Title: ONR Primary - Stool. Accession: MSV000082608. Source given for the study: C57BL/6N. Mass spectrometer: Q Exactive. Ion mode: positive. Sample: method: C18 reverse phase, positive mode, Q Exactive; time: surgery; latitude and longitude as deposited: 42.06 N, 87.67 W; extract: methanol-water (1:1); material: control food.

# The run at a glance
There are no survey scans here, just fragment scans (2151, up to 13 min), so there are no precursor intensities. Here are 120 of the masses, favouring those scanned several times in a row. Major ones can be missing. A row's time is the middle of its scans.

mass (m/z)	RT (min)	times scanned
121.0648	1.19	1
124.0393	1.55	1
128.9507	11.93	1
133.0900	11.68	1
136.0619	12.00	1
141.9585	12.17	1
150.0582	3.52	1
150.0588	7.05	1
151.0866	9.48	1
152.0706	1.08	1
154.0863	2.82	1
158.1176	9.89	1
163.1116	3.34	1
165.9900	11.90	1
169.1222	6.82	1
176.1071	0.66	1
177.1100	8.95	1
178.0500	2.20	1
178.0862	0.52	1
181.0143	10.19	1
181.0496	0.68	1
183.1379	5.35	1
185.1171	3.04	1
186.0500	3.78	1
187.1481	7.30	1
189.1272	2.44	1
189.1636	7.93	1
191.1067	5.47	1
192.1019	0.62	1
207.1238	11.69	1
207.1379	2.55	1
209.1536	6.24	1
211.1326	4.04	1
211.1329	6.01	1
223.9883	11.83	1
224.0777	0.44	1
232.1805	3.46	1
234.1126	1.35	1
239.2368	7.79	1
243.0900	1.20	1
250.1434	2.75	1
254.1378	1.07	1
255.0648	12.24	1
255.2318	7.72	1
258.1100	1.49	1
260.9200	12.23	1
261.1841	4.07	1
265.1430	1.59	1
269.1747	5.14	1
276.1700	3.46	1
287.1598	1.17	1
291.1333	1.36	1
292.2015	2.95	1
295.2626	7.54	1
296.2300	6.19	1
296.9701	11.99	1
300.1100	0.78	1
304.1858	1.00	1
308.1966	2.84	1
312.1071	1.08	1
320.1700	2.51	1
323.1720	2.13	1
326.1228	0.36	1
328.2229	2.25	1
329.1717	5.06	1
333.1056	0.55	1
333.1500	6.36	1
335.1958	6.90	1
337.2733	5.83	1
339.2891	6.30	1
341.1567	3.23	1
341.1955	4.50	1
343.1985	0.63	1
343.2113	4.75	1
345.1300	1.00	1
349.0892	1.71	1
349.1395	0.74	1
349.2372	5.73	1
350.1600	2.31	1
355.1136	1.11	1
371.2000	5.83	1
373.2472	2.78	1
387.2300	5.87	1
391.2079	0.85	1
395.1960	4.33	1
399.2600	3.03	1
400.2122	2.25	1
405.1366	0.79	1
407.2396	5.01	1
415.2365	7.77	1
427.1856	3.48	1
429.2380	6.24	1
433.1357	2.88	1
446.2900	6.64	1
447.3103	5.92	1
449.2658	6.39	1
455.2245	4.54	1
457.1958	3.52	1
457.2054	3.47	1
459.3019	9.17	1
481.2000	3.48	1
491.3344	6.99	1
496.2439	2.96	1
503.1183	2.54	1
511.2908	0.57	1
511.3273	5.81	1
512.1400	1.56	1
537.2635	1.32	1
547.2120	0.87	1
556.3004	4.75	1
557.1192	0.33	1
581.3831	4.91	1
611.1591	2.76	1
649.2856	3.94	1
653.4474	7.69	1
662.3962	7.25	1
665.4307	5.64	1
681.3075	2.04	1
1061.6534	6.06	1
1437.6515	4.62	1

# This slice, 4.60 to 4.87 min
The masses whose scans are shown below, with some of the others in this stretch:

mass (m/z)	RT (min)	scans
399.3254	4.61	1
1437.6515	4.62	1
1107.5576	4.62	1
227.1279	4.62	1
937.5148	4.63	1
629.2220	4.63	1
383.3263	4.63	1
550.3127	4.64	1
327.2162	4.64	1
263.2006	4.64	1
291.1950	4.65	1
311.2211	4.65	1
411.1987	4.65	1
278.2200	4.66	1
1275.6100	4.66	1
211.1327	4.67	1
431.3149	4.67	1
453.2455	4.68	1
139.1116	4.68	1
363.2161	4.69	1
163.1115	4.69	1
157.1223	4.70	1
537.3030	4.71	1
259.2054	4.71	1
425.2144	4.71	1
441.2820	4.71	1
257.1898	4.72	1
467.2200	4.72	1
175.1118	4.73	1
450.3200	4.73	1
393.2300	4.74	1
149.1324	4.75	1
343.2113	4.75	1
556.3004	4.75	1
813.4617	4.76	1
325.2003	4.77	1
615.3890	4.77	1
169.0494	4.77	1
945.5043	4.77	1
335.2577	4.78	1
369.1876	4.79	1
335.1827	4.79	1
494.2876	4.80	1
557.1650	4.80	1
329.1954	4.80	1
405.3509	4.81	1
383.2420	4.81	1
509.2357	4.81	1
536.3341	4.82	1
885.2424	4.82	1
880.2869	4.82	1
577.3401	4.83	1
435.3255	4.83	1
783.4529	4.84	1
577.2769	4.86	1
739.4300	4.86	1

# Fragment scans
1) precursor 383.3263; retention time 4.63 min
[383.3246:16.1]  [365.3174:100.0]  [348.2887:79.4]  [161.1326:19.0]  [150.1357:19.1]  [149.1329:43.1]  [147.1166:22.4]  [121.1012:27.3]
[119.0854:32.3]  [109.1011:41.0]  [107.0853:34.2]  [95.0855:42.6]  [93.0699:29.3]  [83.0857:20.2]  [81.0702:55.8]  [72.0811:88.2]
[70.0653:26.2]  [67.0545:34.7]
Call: Ion C22H43N2O3+, likely [M+H]+ of C22H42N2O3; structure open.
Annotated peaks:
  67.0545 = C5H7+
  70.0653 = C4H8N+
  72.0811 = C4H10N+
  81.0702 = C6H9+
  83.0857 = C6H11+
  93.0699 = C7H9+
  95.0855 = C7H11+
  107.0853 = C8H11+
  109.1011 = C8H13+
  119.0854 = C9H11+
  121.1012 = C9H13+
  147.1166 = C11H15+
  149.1329 = C11H17+
  161.1326 = C12H17+
  348.2887 = C22H38NO2+ loss of H2O + NH3
  365.3174 = C22H41N2O2+ loss of H2O
  383.3246 = precursor

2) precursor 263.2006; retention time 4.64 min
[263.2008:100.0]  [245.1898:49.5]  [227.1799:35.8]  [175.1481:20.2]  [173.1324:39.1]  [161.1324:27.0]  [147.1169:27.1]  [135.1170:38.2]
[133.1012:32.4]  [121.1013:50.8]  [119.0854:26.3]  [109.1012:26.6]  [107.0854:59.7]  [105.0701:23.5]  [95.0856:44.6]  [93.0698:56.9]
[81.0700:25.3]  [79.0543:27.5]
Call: Ion formula C17H27O2+; adduct and structure open.
Annotated peaks:
  79.0543 = C6H7+
  81.0700 = C6H9+
  93.0698 = C7H9+
  95.0856 = C7H11+
  105.0701 = C8H9+
  107.0854 = C8H11+
  109.1012 = C8H13+
  119.0854 = C9H11+
  121.1013 = C9H13+
  133.1012 = C10H13+
  135.1170 = C10H15+
  147.1169 = C11H15+
  161.1324 = C12H17+
  173.1324 = C13H17+ loss of C4H10O2
  175.1481 = C13H19+ loss of C4H8O2
  227.1799 = C17H23+ loss of 2 H2O
  245.1898 = C17H25O+ loss of H2O
  263.2008 = precursor

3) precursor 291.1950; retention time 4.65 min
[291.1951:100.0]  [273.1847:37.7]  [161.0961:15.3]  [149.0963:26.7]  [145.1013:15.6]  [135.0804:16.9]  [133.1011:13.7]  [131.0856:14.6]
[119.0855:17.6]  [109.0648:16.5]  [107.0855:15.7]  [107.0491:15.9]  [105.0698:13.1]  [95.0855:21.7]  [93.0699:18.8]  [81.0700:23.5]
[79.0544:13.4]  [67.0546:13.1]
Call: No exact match. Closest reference: FA 18:2;O3 ([M+H-2H2O]+ 293.2111), shifted by -2.0157 (-H2). Ion formula C18H27O3+. The scaffold is a hypothesis.
Annotated peaks:
  67.0546 = C5H7+
  79.0544 = C6H7+
  81.0700 = C6H9+
  93.0699 = C7H9+
  95.0855 = C7H11+
  105.0698 = C8H9+
  107.0491 = C7H7O+
  107.0855 = C8H11+
  109.0648 = C7H9O+
  119.0855 = C9H11+
  131.0856 = C10H11+
  133.1011 = C10H13+
  135.0804 = C9H11O+
  145.1013 = C11H13+
  149.0963 = C10H13O+
  161.0961 = C11H13O+
  273.1847 = C18H25O2+ loss of H2O
  291.1951 = precursor

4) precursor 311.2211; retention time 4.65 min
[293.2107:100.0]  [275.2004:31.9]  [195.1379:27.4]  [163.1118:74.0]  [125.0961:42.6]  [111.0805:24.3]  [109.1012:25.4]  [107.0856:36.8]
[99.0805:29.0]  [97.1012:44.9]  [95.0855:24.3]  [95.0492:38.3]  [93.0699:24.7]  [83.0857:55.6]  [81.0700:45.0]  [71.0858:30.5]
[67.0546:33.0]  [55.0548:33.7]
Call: Ion formula C18H31O4+; adduct and structure open.
Annotated peaks:
  55.0548 = C4H7+
  67.0546 = C5H7+
  71.0858 = C5H11+
  81.0700 = C6H9+
  83.0857 = C6H11+
  93.0699 = C7H9+
  95.0492 = C6H7O+
  95.0855 = C7H11+
  97.1012 = C7H13+
  99.0805 = C6H11O+
  107.0856 = C8H11+
  109.1012 = C8H13+
  111.0805 = C7H11O+
  125.0961 = C8H13O+
  163.1118 = C11H15O+
  195.1379 = C12H19O2+
  275.2004 = C18H27O2+ loss of 2 H2O
  293.2107 = C18H29O3+ loss of H2O

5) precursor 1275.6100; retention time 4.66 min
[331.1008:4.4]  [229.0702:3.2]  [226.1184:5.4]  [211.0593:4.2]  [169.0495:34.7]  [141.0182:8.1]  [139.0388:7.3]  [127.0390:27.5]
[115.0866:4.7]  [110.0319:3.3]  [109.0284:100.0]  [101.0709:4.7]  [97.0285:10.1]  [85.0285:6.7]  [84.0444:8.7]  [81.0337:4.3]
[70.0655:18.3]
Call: Best ion formula, uncertain: C66H92N8NaO12S2+. This ion alone may not settle the call.
Annotated peaks:
  70.0655 = C4H8N+
  81.0337 = C5H5O+
  84.0444 = C4H6NO+
  85.0285 = C4H5O2+
  97.0285 = C5H5O2+
  101.0709 = C4H9N2O+
  109.0284 = C6H5O2+
  115.0866 = C5H11N2O+
  127.0390 = C6H7O3+
  139.0388 = C7H7O3+
  141.0182 = C6H5O4+
  226.1184 = C10H16N3O3+

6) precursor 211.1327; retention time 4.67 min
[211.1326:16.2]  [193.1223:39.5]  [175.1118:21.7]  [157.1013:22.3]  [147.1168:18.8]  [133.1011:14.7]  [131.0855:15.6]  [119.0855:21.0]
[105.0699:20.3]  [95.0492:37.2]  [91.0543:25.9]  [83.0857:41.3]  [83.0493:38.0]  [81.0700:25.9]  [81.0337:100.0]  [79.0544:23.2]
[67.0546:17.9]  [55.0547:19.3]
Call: Ion formula C12H19O3+; adduct and structure open.
Annotated peaks:
  55.0547 = C4H7+
  67.0546 = C5H7+
  79.0544 = C6H7+
  81.0337 = C5H5O+
  81.0700 = C6H9+
  83.0493 = C5H7O+
  83.0857 = C6H11+
  91.0543 = C7H7+
  95.0492 = C6H7O+
  105.0699 = C8H9+
  119.0855 = C9H11+ loss of C3H8O3
  131.0855 = C10H11+
  133.1011 = C10H13+ loss of C2H6O3
  147.1168 = C11H15+ loss of CH2O2 + H2O
  157.1013 = C12H13+ loss of 3 H2O
  175.1118 = C12H15O+ loss of 2 H2O
  193.1223 = C12H17O2+ loss of H2O
  211.1326 = precursor

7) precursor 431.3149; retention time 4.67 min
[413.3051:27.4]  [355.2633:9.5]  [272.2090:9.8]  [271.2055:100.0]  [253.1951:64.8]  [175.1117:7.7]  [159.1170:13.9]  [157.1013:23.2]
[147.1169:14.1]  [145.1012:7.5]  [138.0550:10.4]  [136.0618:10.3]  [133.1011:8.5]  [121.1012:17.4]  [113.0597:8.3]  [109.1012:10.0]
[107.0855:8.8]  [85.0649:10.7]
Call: Ion formula C27H43O4+; adduct and structure open. Class: Steroids and steroid derivatives.
Annotated peaks:
  85.0649 = C5H9O+
  107.0855 = C8H11+
  109.1012 = C8H13+
  113.0597 = C6H9O2+
  121.1012 = C9H13+
  133.1011 = C10H13+
  145.1012 = C11H13+
  147.1169 = C11H15+
  157.1013 = C12H13+
  159.1170 = C12H15+
  175.1117 = C12H15O+
  253.1951 = C19H25+
  271.2055 = C19H27O+
  355.2633 = C24H35O2+ loss of C3H8O2
  413.3051 = C27H41O3+ loss of H2O

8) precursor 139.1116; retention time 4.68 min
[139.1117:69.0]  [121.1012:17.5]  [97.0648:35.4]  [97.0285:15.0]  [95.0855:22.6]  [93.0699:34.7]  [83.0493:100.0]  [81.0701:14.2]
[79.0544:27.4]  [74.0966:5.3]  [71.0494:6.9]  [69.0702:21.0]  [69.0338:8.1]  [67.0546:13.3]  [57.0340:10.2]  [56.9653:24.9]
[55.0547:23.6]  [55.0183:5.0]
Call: Ion formula C9H15O+; adduct and structure open.
Annotated peaks:
  55.0183 = C3H3O+ loss of C6H12
  55.0547 = C4H7+ loss of C5H8O
  57.0340 = C3H5O+ loss of C6H10
  67.0546 = C5H7+ loss of C4H8O
  69.0338 = C4H5O+ loss of C5H10
  69.0702 = C5H9+ loss of C4H6O
  71.0494 = C4H7O+ loss of C5H8
  79.0544 = C6H7+ loss of C3H8O
  81.0701 = C6H9+ loss of C3H6O
  83.0493 = C5H7O+ loss of C4H8
  93.0699 = C7H9+ loss of C2H6O
  95.0855 = C7H11+ loss of C2H4O
  97.0648 = C6H9O+ loss of C3H6
  121.1012 = C9H13+ loss of H2O
  139.1117 = precursor

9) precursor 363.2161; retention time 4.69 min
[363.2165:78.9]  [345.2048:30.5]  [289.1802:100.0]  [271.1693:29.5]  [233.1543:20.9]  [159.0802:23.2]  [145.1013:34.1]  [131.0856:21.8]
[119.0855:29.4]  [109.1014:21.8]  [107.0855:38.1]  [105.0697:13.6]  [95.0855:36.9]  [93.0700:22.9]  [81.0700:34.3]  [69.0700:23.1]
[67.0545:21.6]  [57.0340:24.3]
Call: Ion formula C21H31O5+; adduct and structure open.
Annotated peaks:
  57.0340 = C3H5O+
  67.0545 = C5H7+
  69.0700 = C5H9+
  81.0700 = C6H9+
  93.0700 = C7H9+
  95.0855 = C7H11+
  105.0697 = C8H9+
  107.0855 = C8H11+
  109.1014 = C8H13+
  119.0855 = C9H11+
  131.0856 = C10H11+
  145.1013 = C11H13+
  159.0802 = C11H11O+
  233.1543 = C15H21O2+
  271.1693 = C18H23O2+ loss of C3H8O3
  289.1802 = C18H25O3+ loss of C3H6O2
  345.2048 = C21H29O4+ loss of H2O
  363.2165 = precursor

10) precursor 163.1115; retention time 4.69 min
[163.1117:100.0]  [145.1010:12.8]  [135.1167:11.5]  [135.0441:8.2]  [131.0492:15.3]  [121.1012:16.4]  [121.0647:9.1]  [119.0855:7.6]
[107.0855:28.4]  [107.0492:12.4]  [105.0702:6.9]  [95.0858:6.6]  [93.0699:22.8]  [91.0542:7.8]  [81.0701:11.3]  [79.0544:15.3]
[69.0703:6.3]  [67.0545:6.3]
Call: Ion formula C11H15O+; adduct and structure open. Possibly formed in the source.
Annotated peaks:
  67.0545 = C5H7+ loss of C6H8O
  69.0703 = C5H9+ loss of C6H6O
  79.0544 = C6H7+ loss of C5H8O
  81.0701 = C6H9+ loss of C5H6O
  91.0542 = C7H7+ loss of C4H8O
  93.0699 = C7H9+ loss of C4H6O
  95.0858 = C7H11+ loss of C4H4O
  105.0702 = C8H9+ loss of C3H6O
  107.0492 = C7H7O+ loss of C4H8
  107.0855 = C8H11+ loss of C3H4O
  119.0855 = C9H11+ loss of C2H4O
  121.0647 = C8H9O+ loss of C3H6
  121.1012 = C9H13+ loss of C2H2O
  135.1167 = C10H15+ loss of CO
  145.1010 = C11H13+ loss of H2O
  163.1117 = precursor

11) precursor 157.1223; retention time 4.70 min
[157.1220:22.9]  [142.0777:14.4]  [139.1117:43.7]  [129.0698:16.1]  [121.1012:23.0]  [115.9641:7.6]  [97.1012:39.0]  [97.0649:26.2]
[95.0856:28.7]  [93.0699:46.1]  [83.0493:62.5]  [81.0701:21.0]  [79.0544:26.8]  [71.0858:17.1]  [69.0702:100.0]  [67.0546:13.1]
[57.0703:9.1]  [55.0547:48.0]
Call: Ion C9H17O2+, likely [M+H]+ of C9H16O2; structure open. Class: Lactones.
Annotated peaks:
  55.0547 = C4H7+
  57.0703 = C4H9+
  67.0546 = C5H7+ loss of C4H10O2
  69.0702 = C5H9+ loss of C4H8O2
  71.0858 = C5H11+ loss of C4H6O2
  79.0544 = C6H7+
  81.0701 = C6H9+ loss of C3H8O2
  83.0493 = C5H7O+ loss of C4H10O
  93.0699 = C7H9+
  95.0856 = C7H11+ loss of C2H6O2
  97.0649 = C6H9O+ loss of C3H8O
  97.1012 = C7H13+ loss of C2H4O2
  121.1012 = C9H13+ loss of 2 H2O
  139.1117 = C9H15O+ loss of H2O
  157.1220 = precursor
Structure candidates for C9H16O2 [M+H]+, most likely first:
  Delta-nonalactone, CCCCC1CCCC(=O)O1: 0.23
  -Nonanolactone, CCCCCC1CCC(=O)O1: 0.14
  3-Methyl-4-octanolide, CCCCC1OC(=O)CC1C: 0.05
  4-Hydroxynonenal, CCCCCC(O)C=CC=O: 0.03
  none of these: 0.55

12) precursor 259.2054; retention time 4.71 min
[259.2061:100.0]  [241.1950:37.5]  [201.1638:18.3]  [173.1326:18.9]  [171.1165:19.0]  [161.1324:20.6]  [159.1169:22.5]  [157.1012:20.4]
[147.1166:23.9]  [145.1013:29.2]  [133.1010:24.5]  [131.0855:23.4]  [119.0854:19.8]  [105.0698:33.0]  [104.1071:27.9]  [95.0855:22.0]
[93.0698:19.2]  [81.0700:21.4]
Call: Mass differences fit H2O to 241.1950. Fragments with one fitting formula: 173.1326 C13H17+, 171.1165 C13H15+, 161.1324 C12H17+, 159.1169 C12H15+, 157.1012 C12H13+, 147.1166 C11H15+, 145.1013 C11H13+, 133.1010 C10H13+, 131.0855 C10H11+, 119.0854 C9H11+, 105.0698 C8H9+, 95.0855 C7H11+, 93.0698 C7H9+, 81.0700 C6H9+.

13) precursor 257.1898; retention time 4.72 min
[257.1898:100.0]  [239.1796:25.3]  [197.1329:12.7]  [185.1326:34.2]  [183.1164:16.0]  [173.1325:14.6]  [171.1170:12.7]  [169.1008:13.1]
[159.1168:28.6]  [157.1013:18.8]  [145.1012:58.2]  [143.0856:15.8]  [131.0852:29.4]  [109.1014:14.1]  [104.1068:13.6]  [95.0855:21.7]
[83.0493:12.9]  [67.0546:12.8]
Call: Ion formula C18H25O+; adduct and structure open.
Annotated peaks:
  67.0546 = C5H7+
  83.0493 = C5H7O+
  95.0855 = C7H11+
  109.1014 = C8H13+
  131.0852 = C10H11+
  143.0856 = C11H11+
  145.1012 = C11H13+
  157.1013 = C12H13+
  159.1168 = C12H15+ loss of C6H10O
  169.1008 = C13H13+ loss of C5H12O
  171.1170 = C13H15+ loss of C5H10O
  173.1325 = C13H17+ loss of C5H8O
  183.1164 = C14H15+ loss of C4H10O
  185.1326 = C14H17+ loss of C4H8O
  197.1329 = C15H17+ loss of C3H8O
  239.1796 = C18H23+ loss of H2O
  257.1898 = precursor

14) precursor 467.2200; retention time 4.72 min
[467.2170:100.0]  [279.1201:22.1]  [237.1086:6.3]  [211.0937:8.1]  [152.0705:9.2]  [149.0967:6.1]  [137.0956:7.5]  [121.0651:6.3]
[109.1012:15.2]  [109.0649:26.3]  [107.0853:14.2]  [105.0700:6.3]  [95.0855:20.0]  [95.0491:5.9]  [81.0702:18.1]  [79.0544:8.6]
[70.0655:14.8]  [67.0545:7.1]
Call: Fragments with one fitting formula: 152.0705 C8H10NO2+, 149.0967 C10H13O+, 121.0651 C8H9O+, 109.1012 C8H13+, 109.0649 C7H9O+, 107.0853 C8H11+, 105.0700 C8H9+, 95.0855 C7H11+, 95.0491 C6H7O+, 81.0702 C6H9+, 79.0544 C6H7+, 70.0655 C4H8N+, 67.0545 C5H7+.

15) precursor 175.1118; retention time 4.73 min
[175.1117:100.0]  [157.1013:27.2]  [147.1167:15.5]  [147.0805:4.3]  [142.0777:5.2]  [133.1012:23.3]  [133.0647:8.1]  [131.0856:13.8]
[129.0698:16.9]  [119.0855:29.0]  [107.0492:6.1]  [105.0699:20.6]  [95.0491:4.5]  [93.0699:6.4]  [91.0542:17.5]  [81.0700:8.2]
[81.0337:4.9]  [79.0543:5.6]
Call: Ion formula C12H15O+; adduct and structure open. Possibly formed in the source.
Annotated peaks:
  79.0543 = C6H7+ loss of C6H8O
  81.0337 = C5H5O+ loss of C7H10
  81.0700 = C6H9+ loss of C6H6O
  91.0542 = C7H7+ loss of C5H8O
  93.0699 = C7H9+ loss of C5H6O
  95.0491 = C6H7O+ loss of C6H8
  105.0699 = C8H9+ loss of C4H6O
  107.0492 = C7H7O+ loss of C5H8
  119.0855 = C9H11+ loss of C3H4O
  129.0698 = C10H9+ loss of C2H6O
  131.0856 = C10H11+ loss of C2H4O
  133.0647 = C9H9O+ loss of C3H6
  133.1012 = C10H13+ loss of C2H2O
  142.0777 = C11H10+•
  147.0805 = C10H11O+ loss of C2H4
  147.1167 = C11H15+ loss of CO
  157.1013 = C12H13+ loss of H2O
  175.1117 = precursor

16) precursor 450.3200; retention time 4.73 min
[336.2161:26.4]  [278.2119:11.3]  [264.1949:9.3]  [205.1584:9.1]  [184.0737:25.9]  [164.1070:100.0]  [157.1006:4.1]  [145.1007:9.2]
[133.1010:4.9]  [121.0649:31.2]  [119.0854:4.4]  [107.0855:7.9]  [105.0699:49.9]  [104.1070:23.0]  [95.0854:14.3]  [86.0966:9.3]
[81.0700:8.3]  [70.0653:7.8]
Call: Formula candidates: C26H44NO5+ 0.72. If C26H44NO5+: fragments: 336.2161 C19H30NO4+, 278.2119 C17H28NO2+, 264.1949 C16H26NO2+, 205.1584 C14H21O+, 164.1070 C10H14NO+, 157.1006 C12H13+, 145.1007 C11H13+, 133.1010 C10H13+, 121.0649 C8H9O+, 119.0854 C9H11+, 107.0855 C8H11+, 105.0699 C8H9+, 104.1070 C5H14NO+, 95.0854 C7H11+, 86.0966 C5H12N+, 81.0700 C6H9+, 70.0653 C4H8N+.

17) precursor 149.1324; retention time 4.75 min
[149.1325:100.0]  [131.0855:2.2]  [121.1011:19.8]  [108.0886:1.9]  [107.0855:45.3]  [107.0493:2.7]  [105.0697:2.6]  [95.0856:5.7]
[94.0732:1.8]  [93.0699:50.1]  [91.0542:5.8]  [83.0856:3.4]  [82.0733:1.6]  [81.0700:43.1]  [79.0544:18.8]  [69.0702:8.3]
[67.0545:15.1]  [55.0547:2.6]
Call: Ion formula C11H17+; adduct and structure open.
Annotated peaks:
  55.0547 = C4H7+ loss of C7H10
  67.0545 = C5H7+ loss of C6H10
  69.0702 = C5H9+ loss of C6H8
  79.0544 = C6H7+ loss of C5H10
  81.0700 = C6H9+ loss of C5H8
  83.0856 = C6H11+ loss of C5H6
  91.0542 = C7H7+ loss of C4H10
  93.0699 = C7H9+ loss of C4H8
  95.0856 = C7H11+ loss of C4H6
  105.0697 = C8H9+ loss of C3H8
  107.0855 = C8H11+ loss of C3H6
  121.1011 = C9H13+ loss of C2H4
  149.1325 = precursor

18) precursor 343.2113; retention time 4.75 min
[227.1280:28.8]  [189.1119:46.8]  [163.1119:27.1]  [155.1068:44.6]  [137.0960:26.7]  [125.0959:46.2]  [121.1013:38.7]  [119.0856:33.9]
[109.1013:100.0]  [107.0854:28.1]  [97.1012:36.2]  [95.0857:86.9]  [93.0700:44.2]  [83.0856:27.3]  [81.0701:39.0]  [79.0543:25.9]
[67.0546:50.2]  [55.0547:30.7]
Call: Level 4: C18H31O6+.
Annotated peaks:
  55.0547 = C4H7+
  67.0546 = C5H7+
  79.0543 = C6H7+
  81.0701 = C6H9+
  83.0856 = C6H11+
  93.0700 = C7H9+
  95.0857 = C7H11+
  97.1012 = C7H13+
  107.0854 = C8H11+
  109.1013 = C8H13+
  119.0856 = C9H11+
  121.1013 = C9H13+
  125.0959 = C8H13O+
  137.0960 = C9H13O+
  155.1068 = C9H15O2+
  163.1119 = C11H15O+
  189.1119 = C9H17O4+
  227.1280 = C12H19O4+

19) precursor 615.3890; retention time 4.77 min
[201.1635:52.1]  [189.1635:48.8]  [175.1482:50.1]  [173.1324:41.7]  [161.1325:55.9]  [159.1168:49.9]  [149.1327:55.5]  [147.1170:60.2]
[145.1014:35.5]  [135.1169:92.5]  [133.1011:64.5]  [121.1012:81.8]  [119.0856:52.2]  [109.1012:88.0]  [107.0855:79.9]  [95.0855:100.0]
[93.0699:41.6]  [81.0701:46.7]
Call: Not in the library, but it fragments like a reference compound (CC(=O)OCC1(C)C(OC(C)=O)CCC2(C)CC3CCC4C(=CC(=O)C5C(C)(C)C(OC(C)=O)CCC45C)CC3(C)CC21) offset by +15.9949 = +O. So [M+H]+ of C36H54O8. Reads as an extra oxygen (hydroxylated or oxidized form).
Annotated peaks:
  81.0701 = C6H9+
  93.0699 = C7H9+
  95.0855 = C7H11+
  107.0855 = C8H11+
  109.1012 = C8H13+
  119.0856 = C9H11+
  121.1012 = C9H13+
  133.1011 = C10H13+
  135.1169 = C10H15+
  145.1014 = C11H13+
  147.1170 = C11H15+
  149.1327 = C11H17+
  159.1168 = C12H15+
  161.1325 = C12H17+
  173.1324 = C13H17+
  175.1482 = C13H19+
  189.1635 = C14H21+
  201.1635 = C15H21+

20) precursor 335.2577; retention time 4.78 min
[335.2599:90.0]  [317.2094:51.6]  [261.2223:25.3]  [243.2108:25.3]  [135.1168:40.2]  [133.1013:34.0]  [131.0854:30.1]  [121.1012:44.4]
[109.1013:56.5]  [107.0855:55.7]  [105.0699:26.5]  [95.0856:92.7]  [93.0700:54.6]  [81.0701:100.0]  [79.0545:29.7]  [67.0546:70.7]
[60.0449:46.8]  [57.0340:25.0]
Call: Ion formula C21H35O3+; adduct and structure open.
Annotated peaks:
  57.0340 = C3H5O+
  67.0546 = C5H7+
  79.0545 = C6H7+
  81.0701 = C6H9+
  93.0700 = C7H9+
  95.0856 = C7H11+
  105.0699 = C8H9+
  107.0855 = C8H11+
  109.1013 = C8H13+
  121.1012 = C9H13+
  131.0854 = C10H11+
  133.1013 = C10H13+
  135.1168 = C10H15+
  243.2108 = C18H27+ loss of C3H8O3
  335.2599 = precursor

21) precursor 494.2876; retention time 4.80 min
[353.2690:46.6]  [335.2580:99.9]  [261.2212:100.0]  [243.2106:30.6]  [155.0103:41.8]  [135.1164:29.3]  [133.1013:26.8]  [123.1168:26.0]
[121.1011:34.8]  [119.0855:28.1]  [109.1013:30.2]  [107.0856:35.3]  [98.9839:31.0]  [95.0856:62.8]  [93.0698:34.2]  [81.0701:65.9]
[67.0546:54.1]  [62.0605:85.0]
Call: Ion formula C23H45NO8P+; adduct and structure open.
Annotated peaks:
  62.0605 = C2H8NO+
  67.0546 = C5H7+
  81.0701 = C6H9+
  93.0698 = C7H9+
  95.0856 = C7H11+
  98.9839 = H4O4P+
  107.0856 = C8H11+
  109.1013 = C8H13+
  119.0855 = C9H11+
  121.1011 = C9H13+
  123.1168 = C9H15+
  133.1013 = C10H13+
  135.1164 = C10H15+
  155.0103 = C3H8O5P+
  243.2106 = C18H27+
  261.2212 = C18H29O+
  335.2580 = C21H35O3+
  353.2690 = C21H37O4+

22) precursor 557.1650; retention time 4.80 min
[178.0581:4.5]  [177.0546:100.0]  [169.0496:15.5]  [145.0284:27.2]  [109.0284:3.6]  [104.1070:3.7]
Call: Ion formula C28H29O12+; adduct and structure open. Class: Cinnamic acids and derivatives.
Annotated peaks:
  145.0284 = C9H5O2+
  169.0496 = C8H9O4+
  177.0546 = C10H9O3+

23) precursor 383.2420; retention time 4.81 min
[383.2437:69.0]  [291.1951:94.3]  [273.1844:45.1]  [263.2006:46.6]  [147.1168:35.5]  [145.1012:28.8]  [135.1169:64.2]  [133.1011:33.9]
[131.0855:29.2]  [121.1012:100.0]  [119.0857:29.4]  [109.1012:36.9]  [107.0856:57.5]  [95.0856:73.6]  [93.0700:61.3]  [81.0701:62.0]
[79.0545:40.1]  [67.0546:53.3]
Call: The ion is best explained as C21H35O6+.
Annotated peaks:
  67.0546 = C5H7+
  79.0545 = C6H7+
  81.0701 = C6H9+
  93.0700 = C7H9+
  95.0856 = C7H11+
  107.0856 = C8H11+
  109.1012 = C8H13+
  119.0857 = C9H11+
  121.1012 = C9H13+
  131.0855 = C10H11+
  133.1011 = C10H13+
  135.1169 = C10H15+
  145.1012 = C11H13+
  147.1168 = C11H15+
  263.2006 = C17H27O2+
  273.1844 = C18H25O2+
  291.1951 = C18H27O3+ loss of C3H8O3
  383.2437 = precursor

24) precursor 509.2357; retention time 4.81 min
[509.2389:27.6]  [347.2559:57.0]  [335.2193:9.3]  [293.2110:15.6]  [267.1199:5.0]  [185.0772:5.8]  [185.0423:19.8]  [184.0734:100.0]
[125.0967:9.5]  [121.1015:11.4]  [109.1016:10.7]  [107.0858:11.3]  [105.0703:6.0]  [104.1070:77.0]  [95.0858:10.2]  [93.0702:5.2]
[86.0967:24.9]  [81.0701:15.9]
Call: Fragments with one fitting formula: 121.1015 C9H13+, 109.1016 C8H13+, 107.0858 C8H11+, 105.0703 C8H9+, 104.1070 C5H14NO+, 95.0858 C7H11+, 93.0702 C7H9+, 86.0967 C5H12N+, 81.0701 C6H9+.

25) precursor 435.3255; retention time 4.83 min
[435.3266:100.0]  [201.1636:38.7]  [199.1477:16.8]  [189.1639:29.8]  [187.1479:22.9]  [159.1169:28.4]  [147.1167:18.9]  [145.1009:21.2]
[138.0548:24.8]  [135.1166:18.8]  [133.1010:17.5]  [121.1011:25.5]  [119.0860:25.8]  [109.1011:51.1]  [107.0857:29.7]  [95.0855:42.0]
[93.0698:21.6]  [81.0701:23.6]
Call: Ion formula C30H43O2+; adduct and structure open.
Annotated peaks:
  81.0701 = C6H9+
  93.0698 = C7H9+
  95.0855 = C7H11+
  107.0857 = C8H11+
  109.1011 = C8H13+
  119.0860 = C9H11+
  121.1011 = C9H13+
  133.1010 = C10H13+
  135.1166 = C10H15+
  145.1009 = C11H13+
  147.1167 = C11H15+
  159.1169 = C12H15+
  187.1479 = C14H19+
  189.1639 = C14H21+
  199.1477 = C15H19+
  201.1636 = C15H21+
  435.3266 = precursor

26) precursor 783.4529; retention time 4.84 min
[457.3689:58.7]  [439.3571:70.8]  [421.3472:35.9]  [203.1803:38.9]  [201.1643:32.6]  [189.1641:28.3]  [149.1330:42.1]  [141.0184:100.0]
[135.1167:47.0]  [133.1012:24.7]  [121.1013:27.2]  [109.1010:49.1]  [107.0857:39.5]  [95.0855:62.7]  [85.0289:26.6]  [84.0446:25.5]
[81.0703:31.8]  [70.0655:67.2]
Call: Fragments with one fitting formula: 149.1330 C11H17+, 141.0184 C6H5O4+, 135.1167 C10H15+, 133.1012 C10H13+, 121.1013 C9H13+, 109.1010 C8H13+, 107.0857 C8H11+, 95.0855 C7H11+, 85.0289 C4H5O2+, 84.0446 C4H6NO+, 81.0703 C6H9+, 70.0655 C4H8N+.

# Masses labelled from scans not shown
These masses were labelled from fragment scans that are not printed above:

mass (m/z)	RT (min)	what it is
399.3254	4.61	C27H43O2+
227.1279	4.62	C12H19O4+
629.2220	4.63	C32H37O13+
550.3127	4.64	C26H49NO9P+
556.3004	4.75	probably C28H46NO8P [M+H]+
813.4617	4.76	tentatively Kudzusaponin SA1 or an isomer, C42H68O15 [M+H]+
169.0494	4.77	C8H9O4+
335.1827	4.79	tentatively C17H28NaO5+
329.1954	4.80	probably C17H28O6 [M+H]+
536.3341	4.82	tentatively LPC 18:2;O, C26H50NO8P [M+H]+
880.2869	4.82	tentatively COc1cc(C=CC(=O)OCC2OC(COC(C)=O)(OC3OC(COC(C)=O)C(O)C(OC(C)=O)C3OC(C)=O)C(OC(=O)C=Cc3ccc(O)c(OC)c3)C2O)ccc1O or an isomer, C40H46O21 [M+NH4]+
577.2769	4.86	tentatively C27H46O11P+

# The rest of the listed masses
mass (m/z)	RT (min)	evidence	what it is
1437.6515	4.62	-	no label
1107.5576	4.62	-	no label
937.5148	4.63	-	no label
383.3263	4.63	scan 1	probably C22H42N2O3 [M+H]+
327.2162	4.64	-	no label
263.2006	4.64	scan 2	C17H27O2+
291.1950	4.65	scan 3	C18H27O3+
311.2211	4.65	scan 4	C18H31O4+
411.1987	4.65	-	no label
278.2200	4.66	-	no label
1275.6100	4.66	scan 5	tentatively C66H92N8NaO12S2+
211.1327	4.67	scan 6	C12H19O3+
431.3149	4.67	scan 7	C27H43O4+
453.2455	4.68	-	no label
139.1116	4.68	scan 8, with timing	probably [M+H-H2O]+ of the molecule that gives 157.1223 (C9H16O2)
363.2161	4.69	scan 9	C21H31O5+
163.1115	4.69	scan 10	C11H15O+
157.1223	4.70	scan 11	probably C9H16O2 [M+H]+
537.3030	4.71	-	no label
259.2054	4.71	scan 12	no label
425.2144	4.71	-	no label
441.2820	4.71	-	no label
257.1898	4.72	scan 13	C18H25O+
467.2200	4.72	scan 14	no label
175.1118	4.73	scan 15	C12H15O+
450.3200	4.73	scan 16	no label
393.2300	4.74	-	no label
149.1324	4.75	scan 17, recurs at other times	C11H17+ (perhaps background, or a peak's tail)
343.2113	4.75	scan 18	C18H31O6+
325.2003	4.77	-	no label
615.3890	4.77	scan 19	probably C36H54O8 [M+H]+
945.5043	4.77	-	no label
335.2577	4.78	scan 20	C21H35O3+
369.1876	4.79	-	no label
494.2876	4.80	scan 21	C23H45NO8P+
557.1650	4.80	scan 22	C28H29O12+
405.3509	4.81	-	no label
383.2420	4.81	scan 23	C21H35O6+
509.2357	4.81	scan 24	no label
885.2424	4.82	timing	probably [M+Na]+ of the molecule that gives 880.2869 (C40H46O21)
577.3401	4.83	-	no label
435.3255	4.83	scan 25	C30H43O2+
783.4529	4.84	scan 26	no label
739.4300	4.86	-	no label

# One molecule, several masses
- At 4.70 min, 2 masses probably come from one molecule, C9H16O2: 157.1223 [M+H]+ and 139.1116 [M+H-H2O]+.
- At 4.82 min, 2 masses probably come from one molecule, tentatively COc1cc(C=CC(=O)OCC2OC(COC(C)=O)(OC3OC(COC(C)=O)C(O)C(OC(C)=O)C3OC(C)=O)C(OC(=O)C=Cc3ccc(O)c(OC)c3)C2O)ccc1O or an isomer (C40H46O21): 880.2869 [M+NH4]+ and 885.2424 [M+Na]+.